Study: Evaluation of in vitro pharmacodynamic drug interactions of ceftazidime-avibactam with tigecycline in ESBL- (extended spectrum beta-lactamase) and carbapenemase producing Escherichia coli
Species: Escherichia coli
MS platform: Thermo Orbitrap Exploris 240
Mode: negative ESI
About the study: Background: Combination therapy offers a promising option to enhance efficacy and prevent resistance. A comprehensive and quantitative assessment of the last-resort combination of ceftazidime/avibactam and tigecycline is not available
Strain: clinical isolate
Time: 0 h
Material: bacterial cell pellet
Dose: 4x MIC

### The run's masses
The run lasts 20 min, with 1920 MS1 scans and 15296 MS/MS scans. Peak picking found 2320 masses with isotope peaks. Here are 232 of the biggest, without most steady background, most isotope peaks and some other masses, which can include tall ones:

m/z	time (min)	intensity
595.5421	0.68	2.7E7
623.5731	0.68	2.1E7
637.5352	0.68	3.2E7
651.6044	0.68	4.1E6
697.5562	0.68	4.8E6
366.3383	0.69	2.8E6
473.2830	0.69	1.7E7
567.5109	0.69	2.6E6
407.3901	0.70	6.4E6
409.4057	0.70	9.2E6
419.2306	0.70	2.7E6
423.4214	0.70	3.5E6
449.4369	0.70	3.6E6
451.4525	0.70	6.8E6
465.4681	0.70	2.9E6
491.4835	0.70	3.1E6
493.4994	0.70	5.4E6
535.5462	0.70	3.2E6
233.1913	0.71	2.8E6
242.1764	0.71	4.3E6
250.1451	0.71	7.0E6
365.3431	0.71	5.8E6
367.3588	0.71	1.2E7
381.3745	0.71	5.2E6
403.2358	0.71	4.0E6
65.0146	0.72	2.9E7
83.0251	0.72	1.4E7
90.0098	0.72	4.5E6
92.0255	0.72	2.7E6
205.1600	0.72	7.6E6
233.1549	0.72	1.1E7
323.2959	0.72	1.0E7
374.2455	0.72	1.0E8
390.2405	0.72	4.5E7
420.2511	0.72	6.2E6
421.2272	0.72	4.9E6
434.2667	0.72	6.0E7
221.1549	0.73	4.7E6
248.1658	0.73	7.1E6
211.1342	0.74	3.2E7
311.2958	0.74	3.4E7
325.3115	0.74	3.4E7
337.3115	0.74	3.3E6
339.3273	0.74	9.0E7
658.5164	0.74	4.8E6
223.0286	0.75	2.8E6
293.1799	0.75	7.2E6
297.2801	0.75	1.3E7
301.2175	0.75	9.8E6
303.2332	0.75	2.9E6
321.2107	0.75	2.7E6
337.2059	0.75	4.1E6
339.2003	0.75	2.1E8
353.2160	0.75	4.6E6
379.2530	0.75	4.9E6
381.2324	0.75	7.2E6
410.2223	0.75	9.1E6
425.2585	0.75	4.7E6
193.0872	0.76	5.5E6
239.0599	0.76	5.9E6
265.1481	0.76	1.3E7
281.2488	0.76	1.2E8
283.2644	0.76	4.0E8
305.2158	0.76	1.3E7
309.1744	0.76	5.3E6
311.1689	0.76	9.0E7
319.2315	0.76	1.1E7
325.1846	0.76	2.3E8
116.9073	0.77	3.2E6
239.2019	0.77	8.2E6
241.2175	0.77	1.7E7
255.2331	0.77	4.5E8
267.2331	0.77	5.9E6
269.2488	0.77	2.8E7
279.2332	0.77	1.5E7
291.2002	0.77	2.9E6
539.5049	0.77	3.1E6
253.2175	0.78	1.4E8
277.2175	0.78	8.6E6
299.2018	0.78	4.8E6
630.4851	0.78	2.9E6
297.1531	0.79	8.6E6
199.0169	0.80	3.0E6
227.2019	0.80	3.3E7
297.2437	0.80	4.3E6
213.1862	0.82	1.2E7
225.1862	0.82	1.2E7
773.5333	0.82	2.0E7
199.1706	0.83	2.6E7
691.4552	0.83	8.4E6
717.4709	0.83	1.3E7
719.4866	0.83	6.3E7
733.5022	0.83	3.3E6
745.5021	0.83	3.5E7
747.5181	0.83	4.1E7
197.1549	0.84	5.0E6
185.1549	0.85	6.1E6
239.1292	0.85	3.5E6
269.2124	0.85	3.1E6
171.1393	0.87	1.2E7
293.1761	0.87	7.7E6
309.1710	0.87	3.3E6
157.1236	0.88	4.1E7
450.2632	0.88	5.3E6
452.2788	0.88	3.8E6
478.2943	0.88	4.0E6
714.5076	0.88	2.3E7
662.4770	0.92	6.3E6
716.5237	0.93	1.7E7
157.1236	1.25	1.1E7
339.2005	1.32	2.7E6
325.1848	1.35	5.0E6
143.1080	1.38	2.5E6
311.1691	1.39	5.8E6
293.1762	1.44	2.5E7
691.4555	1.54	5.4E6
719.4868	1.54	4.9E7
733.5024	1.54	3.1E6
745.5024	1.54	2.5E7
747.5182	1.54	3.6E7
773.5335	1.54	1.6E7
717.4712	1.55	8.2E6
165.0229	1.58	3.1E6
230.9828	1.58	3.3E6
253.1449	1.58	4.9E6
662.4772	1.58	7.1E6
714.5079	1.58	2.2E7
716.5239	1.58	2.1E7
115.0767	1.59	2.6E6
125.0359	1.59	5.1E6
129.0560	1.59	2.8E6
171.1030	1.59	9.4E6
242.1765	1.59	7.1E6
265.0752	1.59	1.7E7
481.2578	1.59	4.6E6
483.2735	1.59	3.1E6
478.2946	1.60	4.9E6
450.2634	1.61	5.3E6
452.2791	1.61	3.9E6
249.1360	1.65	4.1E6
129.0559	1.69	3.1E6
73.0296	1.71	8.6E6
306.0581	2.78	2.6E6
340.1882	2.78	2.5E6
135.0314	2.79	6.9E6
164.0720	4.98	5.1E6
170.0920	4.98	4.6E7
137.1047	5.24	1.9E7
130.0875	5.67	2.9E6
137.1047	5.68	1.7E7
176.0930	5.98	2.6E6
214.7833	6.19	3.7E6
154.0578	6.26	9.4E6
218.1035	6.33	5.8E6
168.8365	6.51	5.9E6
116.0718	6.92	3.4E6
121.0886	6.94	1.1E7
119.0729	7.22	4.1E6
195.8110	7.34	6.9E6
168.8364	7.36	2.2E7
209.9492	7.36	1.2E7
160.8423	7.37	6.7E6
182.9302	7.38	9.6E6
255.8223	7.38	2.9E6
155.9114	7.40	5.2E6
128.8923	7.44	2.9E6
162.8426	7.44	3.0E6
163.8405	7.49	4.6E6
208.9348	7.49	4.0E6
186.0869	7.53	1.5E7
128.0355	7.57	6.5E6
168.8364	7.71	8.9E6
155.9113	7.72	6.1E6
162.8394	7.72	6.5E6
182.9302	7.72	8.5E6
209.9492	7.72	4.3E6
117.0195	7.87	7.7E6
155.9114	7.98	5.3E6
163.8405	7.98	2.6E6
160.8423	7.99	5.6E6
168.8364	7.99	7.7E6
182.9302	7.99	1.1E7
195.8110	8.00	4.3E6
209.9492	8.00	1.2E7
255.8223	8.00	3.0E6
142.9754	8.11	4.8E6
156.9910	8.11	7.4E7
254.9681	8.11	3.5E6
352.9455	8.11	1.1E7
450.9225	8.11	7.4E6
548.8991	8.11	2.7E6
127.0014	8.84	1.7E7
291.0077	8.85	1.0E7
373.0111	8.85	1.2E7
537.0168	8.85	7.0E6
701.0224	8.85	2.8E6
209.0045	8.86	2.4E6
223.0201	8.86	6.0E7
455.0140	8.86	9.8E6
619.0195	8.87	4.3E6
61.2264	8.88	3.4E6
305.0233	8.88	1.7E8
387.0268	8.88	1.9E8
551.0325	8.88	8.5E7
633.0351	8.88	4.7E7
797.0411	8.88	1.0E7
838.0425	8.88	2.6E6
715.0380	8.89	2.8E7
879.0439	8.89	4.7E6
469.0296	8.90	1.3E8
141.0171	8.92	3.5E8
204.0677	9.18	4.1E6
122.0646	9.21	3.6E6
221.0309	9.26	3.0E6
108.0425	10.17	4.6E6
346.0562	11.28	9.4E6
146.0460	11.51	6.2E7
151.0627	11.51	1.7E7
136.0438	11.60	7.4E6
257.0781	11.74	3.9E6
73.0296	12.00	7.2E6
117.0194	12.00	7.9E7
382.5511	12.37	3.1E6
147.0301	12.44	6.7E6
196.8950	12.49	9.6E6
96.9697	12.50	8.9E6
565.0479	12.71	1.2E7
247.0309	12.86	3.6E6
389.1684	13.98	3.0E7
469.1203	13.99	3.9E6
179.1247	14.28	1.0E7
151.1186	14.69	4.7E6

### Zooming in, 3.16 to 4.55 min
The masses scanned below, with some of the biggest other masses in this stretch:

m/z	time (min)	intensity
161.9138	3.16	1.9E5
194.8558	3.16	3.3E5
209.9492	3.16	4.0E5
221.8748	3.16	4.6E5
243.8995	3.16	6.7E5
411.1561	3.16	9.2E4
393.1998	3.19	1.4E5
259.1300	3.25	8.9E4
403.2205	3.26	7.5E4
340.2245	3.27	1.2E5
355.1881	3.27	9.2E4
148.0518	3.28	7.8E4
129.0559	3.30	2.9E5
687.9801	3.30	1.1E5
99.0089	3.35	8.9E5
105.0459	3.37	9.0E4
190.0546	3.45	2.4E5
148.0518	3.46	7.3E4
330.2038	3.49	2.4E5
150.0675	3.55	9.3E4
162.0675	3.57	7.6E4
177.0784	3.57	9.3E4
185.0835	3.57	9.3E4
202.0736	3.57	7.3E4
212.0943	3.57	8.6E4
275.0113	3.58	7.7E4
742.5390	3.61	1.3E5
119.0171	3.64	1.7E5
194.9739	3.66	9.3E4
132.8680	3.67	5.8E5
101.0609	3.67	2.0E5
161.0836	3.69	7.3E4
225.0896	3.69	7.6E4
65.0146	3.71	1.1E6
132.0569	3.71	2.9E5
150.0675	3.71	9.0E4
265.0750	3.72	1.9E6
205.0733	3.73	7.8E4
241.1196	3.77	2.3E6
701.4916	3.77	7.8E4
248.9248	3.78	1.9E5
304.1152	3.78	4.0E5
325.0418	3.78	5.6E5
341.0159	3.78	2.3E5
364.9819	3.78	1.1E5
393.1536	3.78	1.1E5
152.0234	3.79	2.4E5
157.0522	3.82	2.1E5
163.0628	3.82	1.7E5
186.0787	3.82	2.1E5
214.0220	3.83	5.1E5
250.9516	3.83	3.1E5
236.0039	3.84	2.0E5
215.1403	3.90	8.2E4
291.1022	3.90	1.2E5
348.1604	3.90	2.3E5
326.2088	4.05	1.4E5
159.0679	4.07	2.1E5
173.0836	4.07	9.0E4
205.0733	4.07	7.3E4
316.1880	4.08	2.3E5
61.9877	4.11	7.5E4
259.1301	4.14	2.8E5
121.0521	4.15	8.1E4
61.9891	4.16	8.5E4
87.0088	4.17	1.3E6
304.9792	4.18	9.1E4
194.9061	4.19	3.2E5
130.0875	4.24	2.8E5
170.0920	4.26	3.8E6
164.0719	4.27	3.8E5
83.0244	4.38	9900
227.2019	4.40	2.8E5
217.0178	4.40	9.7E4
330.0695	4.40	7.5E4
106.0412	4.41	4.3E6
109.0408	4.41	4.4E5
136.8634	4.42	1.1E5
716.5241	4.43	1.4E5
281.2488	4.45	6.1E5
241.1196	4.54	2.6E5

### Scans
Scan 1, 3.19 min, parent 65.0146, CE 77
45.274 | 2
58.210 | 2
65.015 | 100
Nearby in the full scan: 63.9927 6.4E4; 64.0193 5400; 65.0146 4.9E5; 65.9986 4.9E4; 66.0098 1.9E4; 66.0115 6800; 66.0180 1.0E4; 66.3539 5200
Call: Tentative composition C3HN2-. This scan alone may not settle the call.

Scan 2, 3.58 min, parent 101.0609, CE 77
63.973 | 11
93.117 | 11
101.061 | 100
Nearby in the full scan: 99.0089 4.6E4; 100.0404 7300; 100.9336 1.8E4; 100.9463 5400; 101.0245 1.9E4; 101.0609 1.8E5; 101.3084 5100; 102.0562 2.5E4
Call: Ion formula C5H9O2-; adduct and structure open. This scan alone may not settle the call.

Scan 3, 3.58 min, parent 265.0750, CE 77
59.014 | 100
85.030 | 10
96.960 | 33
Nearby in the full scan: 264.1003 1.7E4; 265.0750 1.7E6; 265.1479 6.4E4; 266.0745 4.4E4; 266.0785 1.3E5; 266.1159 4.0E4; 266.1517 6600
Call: Likely formula C10H18O6S ([M-H]-, ion C10H17O6S-). This scan alone may not settle the call. Confidence 0.71.
Peak assignments:
  59.014 = C2H3O2-
  85.030 = C4H5O2-
  96.960 = HO4S-

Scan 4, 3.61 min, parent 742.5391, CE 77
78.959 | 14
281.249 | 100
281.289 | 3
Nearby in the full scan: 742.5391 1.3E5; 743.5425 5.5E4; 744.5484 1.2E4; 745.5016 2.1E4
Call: Likely formula C41H78NO8P ([M-H]-, ion C41H77NO8P-). Confidence 0.87.
Peak assignments:
  78.959 = O3P-
  281.249 = C18H33O2-

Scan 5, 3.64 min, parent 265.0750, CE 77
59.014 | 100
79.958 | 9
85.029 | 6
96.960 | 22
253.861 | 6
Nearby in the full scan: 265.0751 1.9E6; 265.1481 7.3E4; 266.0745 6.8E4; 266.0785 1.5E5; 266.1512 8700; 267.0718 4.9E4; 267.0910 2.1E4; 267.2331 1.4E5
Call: Ion formula C10H17O6S-; adduct and structure open. This scan alone may not settle the call. Confidence 0.93.
Peak assignments:
  59.014 = C2H3O2-
  85.029 = C4H5O2-
  96.960 = HO4S-

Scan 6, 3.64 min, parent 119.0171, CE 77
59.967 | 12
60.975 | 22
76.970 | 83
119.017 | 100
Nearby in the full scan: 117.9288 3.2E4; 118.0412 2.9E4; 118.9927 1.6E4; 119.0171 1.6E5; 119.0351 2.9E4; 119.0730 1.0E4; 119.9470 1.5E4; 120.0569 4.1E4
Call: Tentative composition C4H7O2S-. Confidence 0.51. Likely class: Sulfonyls.
Peak assignments:
  60.975 = CHOS-
  76.970 = CHO2S-
  119.017 = precursor

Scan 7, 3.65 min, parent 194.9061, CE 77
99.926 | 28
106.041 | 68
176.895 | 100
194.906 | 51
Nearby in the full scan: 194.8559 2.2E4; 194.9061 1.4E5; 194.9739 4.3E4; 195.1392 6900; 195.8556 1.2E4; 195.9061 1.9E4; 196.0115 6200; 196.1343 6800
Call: Likely inorganic or metal-containing ion. Confidence 0.80.

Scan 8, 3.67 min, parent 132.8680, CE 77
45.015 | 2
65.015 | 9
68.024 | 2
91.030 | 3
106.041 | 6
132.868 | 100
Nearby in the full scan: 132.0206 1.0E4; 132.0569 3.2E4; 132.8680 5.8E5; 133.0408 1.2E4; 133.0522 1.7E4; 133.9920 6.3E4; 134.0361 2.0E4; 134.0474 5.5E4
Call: No confident match or formula.

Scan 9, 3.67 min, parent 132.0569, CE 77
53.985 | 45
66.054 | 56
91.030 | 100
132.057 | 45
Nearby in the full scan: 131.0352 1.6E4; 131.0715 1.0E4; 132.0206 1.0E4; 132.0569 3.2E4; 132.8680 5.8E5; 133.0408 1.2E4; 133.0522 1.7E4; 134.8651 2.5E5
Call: Likely formula C7H7N3 ([M-H]-, ion C7H6N3-).

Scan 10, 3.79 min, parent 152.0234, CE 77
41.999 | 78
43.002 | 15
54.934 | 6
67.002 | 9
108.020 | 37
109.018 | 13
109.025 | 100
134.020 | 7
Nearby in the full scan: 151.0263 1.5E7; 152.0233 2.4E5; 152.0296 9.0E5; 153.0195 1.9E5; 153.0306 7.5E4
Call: Unknown. The spectrum may be mixed.

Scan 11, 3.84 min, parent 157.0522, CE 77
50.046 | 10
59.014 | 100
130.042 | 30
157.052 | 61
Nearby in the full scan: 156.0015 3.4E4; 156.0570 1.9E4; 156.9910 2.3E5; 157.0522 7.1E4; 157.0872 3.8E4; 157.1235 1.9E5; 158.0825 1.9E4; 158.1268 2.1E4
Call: Ion formula C8H5N4-; adduct and structure open. This scan alone may not settle the call. The spectrum may be mixed.

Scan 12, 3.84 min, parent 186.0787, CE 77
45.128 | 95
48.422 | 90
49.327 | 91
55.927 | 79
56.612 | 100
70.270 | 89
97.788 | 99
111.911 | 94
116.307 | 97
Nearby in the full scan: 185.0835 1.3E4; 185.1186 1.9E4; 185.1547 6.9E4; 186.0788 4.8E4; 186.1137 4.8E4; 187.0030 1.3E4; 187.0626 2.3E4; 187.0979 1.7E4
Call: Ion formula C9H8N5-; adduct and structure open. This scan alone may not settle the call. Some main peaks are unassigned, so the spectrum may be mixed. The spectrum may be mixed.

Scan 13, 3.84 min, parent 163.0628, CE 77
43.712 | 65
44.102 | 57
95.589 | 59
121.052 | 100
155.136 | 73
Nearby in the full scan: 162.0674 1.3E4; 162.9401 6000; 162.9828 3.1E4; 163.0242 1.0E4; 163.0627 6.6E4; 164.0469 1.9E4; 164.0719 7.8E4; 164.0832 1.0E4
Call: Tentative composition C7H7N4O-. This ion alone may not settle the call. Some main peaks are unassigned, so the spectrum may be mixed.

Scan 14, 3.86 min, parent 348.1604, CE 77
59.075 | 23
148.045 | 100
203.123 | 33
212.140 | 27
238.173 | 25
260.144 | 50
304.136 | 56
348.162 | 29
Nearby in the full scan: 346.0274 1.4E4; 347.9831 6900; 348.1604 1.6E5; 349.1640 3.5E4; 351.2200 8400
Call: [M-H]- of C14H27N3O5S; a weak lead is Thr-Val-Met, CSCCC(NC(=O)C(NC(=O)C(N)C(C)O)C(C)C)C(=O)O or something close to it. Confidence 0.66.
Peak assignments:
  148.045 = C5H10NO2S-
  203.123 = C9H19N2OS-
  212.140 = C10H18N3O2-
  260.144 = C11H22N3O2S-
  348.162 = precursor

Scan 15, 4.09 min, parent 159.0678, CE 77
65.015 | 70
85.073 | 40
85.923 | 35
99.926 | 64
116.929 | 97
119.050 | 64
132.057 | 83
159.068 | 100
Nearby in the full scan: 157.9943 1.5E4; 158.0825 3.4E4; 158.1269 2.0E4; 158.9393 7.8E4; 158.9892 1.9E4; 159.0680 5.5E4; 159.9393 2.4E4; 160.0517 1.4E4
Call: Tentative composition C8H7N4-. The spectrum may be mixed.

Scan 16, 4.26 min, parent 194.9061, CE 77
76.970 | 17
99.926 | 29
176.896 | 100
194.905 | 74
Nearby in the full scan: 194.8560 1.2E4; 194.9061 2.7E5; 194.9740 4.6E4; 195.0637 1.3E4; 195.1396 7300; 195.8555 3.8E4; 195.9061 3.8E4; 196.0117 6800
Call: Likely inorganic or metal-containing ion. Confidence 0.80.

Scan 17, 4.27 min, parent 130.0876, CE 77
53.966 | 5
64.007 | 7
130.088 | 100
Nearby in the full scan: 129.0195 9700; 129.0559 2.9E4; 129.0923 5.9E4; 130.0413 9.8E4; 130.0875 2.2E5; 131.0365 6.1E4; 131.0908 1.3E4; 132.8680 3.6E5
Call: Ion formula C6H12NO2-; adduct and structure open. This scan alone may not settle the call.

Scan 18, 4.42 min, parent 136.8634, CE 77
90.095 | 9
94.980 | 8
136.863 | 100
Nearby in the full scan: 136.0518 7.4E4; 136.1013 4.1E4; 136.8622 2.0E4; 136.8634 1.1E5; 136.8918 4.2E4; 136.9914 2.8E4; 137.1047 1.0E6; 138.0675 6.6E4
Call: Likely inorganic or metal-containing ion. This scan alone may not settle the call. Confidence 0.78. The spectrum may be mixed.

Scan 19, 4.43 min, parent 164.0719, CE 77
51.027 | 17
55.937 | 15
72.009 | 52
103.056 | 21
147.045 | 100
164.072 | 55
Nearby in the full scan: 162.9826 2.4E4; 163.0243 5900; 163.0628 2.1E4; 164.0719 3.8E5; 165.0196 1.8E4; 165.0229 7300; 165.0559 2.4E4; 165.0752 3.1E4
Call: [M-H]- of C9H11NO2; a weak lead is Phenylalanine, NC(Cc1ccccc1)C(=O)O or something close to it. Confidence 0.52.
Possible structures for C9H11NO2 [M-H]- (probability):
  Phenylalanine, NC(Cc1ccccc1)C(=O)O, p=0.41
  not listed, p=0.59
Peak assignments:
  72.009 = C2H2NO2-
  103.056 = C8H7-
  147.045 = C9H7O2-
  164.072 = precursor

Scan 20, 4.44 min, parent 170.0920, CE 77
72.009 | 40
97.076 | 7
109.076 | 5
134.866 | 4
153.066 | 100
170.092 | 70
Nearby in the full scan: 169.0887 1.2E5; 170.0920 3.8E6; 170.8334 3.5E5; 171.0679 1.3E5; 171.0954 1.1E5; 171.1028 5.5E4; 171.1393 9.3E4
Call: Losses from the precursor: NH3 to 153.066.

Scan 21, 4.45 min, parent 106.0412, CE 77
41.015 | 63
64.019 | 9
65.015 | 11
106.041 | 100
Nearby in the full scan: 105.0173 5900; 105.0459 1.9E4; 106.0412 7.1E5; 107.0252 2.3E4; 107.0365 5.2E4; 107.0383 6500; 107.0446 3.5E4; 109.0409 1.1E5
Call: Likely formula C5H5N3 ([M-H]-, ion C5H4N3-). Confidence 0.90.
Possible structures for C5H5N3 [M-H]- (probability):
  5-ethynyl-1H-imidazol-2-amine, C#Cc1cnc(N)[nH]1, p=0.11
  CC(CC#N)=NC#N (in silico), p=0.04
  not listed, p=0.85
Peak assignments:
  64.019 = C4H2N-
  65.015 = C3HN2-
  106.041 = precursor

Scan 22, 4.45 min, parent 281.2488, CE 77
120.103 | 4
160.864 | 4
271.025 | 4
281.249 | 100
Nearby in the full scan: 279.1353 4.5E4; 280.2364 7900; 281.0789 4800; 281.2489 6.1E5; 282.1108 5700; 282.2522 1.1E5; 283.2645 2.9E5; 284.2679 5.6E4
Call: Ion formula C18H33O2-; adduct and structure open.

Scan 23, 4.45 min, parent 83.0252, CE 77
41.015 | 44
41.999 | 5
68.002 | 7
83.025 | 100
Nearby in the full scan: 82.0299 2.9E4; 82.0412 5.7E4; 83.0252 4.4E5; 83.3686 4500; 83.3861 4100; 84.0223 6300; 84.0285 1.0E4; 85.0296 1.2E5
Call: Likely formula C3H4N2O ([M-H]-, ion C3H3N2O-). Confidence 0.99.
Possible structures for C3H4N2O [M-H]- (probability):
  N-cyanoacetamide, CC(=O)NC#N, p=0.30
  not listed, p=0.70
Peak assignments:
  41.999 = CNO-
  68.002 = C2N2O-•
  83.025 = precursor

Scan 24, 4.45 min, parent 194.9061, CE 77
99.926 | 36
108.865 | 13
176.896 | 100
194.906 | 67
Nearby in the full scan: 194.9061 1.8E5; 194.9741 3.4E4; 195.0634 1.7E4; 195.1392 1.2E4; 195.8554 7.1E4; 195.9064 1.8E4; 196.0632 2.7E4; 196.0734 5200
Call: Likely inorganic or metal-containing ion. This scan alone may not settle the call. Confidence 0.78.

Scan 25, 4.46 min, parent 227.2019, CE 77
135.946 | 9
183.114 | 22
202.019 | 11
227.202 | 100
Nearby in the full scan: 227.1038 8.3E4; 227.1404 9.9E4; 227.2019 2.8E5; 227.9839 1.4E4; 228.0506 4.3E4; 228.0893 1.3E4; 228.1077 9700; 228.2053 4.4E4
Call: Ion formula C14H27O2-; adduct and structure open.

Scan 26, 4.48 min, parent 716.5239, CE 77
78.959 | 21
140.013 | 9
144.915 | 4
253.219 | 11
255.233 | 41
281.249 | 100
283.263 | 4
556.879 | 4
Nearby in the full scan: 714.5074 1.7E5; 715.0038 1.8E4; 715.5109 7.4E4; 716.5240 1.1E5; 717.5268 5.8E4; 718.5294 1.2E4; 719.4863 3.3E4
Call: phosphatidylethanolamine; PE 16:0_18:1; C39H76NO8P; [M-H]-.
Peak assignments:
  78.959 = O3P-
  140.013 = C2H7NO4P-
  255.233 = C16H31O2-
  281.249 = C18H33O2-

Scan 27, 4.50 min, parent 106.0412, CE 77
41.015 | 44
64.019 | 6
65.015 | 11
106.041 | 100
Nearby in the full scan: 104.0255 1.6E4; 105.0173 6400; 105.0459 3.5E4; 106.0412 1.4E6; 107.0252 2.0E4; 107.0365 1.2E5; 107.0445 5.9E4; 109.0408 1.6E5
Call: Ion formula C5H4N3-; adduct and structure open. Confidence 1.00.
Peak assignments:
  64.019 = C4H2N-
  65.015 = C3HN2-
  106.041 = precursor

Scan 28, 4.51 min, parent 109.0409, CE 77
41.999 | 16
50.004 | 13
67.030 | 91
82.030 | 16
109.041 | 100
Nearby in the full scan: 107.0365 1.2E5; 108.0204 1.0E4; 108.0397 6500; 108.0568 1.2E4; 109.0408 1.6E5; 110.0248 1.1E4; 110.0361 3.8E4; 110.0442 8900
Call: Likely formula C5H6N2O ([M-H]-, ion C5H5N2O-). Confidence 0.98.
Possible structures for C5H6N2O [M-H]- (probability):
  N-[(Z)-2-cyanoethenyl]acetamide, CC(=O)NC=CC#N, p=0.36
  N-(1-cyanoethenyl)acetamide, C=C(C#N)NC(C)=O, p=0.12
  1-Acetylimidazole, CC(=O)n1ccnc1, p=0.04
  not listed, p=0.48
Peak assignments:
  41.999 = CNO-
  50.004 = C3N-
  67.030 = C3H3N2-
  82.030 = C4H4NO-
  109.041 = precursor

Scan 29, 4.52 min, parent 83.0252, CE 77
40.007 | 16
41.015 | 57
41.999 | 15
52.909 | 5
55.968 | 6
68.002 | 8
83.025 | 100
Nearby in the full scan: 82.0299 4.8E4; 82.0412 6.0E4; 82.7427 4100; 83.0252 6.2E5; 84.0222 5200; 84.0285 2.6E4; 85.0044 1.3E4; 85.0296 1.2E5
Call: Ion formula C3H3N2O-; adduct and structure open. Confidence 1.00.
Peak assignments:
  41.999 = CNO-
  68.002 = C2N2O-•
  83.025 = precursor

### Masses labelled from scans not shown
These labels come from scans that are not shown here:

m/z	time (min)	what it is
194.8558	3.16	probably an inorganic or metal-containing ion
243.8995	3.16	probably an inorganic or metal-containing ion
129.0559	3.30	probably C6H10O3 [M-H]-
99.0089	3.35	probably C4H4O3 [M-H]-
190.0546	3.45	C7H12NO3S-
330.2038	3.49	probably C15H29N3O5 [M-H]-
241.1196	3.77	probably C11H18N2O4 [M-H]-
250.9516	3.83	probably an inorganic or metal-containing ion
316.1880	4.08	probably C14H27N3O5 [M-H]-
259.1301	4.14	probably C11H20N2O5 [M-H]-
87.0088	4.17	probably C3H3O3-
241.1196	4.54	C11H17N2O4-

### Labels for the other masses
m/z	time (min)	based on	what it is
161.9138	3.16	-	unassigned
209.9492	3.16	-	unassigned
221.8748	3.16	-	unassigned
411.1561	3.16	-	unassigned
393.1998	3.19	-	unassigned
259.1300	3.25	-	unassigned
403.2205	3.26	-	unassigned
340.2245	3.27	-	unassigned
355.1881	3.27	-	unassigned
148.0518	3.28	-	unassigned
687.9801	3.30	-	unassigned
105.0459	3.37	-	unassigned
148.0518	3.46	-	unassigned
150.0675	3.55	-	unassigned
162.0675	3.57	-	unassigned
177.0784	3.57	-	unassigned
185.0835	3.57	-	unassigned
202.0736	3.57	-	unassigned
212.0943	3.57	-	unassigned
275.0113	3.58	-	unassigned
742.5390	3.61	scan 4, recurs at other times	probably C41H78NO8P [M-H]- (perhaps background, or a peak's tail)
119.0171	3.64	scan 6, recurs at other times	tentatively C4H7O2S- (perhaps background, or a peak's tail)
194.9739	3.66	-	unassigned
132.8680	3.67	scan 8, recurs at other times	unassigned (perhaps background, or a peak's tail)
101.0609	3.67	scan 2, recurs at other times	probably C5H9O2- (perhaps background, or a peak's tail)
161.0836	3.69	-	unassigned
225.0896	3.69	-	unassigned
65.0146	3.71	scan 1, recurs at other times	tentatively C3HN2- (perhaps background, or a peak's tail)
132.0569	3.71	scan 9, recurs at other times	probably C7H7N3 [M-H]- (perhaps background, or a peak's tail)
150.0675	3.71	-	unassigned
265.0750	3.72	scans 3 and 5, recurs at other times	probably C10H18O6S [M-H]- (perhaps background, or a peak's tail)
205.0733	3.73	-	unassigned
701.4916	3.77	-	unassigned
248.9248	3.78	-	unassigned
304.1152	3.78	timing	probably [M+NO3]- of the molecule that gives 241.1196 (C11H18N2O4)
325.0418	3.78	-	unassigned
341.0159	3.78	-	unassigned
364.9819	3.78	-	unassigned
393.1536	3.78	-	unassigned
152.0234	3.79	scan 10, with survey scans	probably an isotope peak of 151.0263
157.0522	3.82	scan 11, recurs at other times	probably C8H5N4- (the spectrum may be mixed) (perhaps background, or a peak's tail)
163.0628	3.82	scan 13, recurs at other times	tentatively C7H7N4O- (the spectrum may be mixed) (perhaps background, or a peak's tail)
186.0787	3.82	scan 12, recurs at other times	probably C9H8N5- (the spectrum may be mixed) (perhaps background, or a peak's tail)
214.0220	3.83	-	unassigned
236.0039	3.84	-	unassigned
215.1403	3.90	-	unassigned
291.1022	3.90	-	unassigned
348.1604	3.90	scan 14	tentatively Thr-Val-Met or an isomer, C14H27N3O5S [M-H]-
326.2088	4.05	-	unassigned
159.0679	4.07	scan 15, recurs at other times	tentatively C8H7N4- (the spectrum may be mixed) (perhaps background, or a peak's tail)
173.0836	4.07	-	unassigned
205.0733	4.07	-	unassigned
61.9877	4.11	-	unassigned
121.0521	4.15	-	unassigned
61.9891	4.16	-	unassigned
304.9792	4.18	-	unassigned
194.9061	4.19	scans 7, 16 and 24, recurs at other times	probably an inorganic or metal-containing ion (perhaps background, or a peak's tail)
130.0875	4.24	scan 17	probably C6H12NO2-
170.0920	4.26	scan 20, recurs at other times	unassigned (perhaps background, or a peak's tail)
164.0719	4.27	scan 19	tentatively Phenylalanine or an isomer, C9H11NO2 [M-H]-
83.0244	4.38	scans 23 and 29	probably C3H4N2O [M-H]-
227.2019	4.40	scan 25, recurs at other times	probably C14H27O2- (perhaps background, or a peak's tail)
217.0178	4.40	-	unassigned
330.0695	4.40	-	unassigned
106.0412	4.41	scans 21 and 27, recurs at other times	probably C5H5N3 [M-H]- (perhaps background, or a peak's tail)
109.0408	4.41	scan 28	probably C5H6N2O [M-H]-
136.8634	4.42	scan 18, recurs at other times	probably an inorganic or metal-containing ion (perhaps background, or a peak's tail)
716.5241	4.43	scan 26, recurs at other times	PE 16:0_18:1, C39H76NO8P [M-H]- (perhaps background, or a peak's tail)
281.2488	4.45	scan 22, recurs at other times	probably C18H33O2- (perhaps background, or a peak's tail)

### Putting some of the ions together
- At 3.77 min, 2 masses probably come from one molecule, C11H18N2O4: 241.1196 [M-H]- and 304.1152 [M+NO3]-.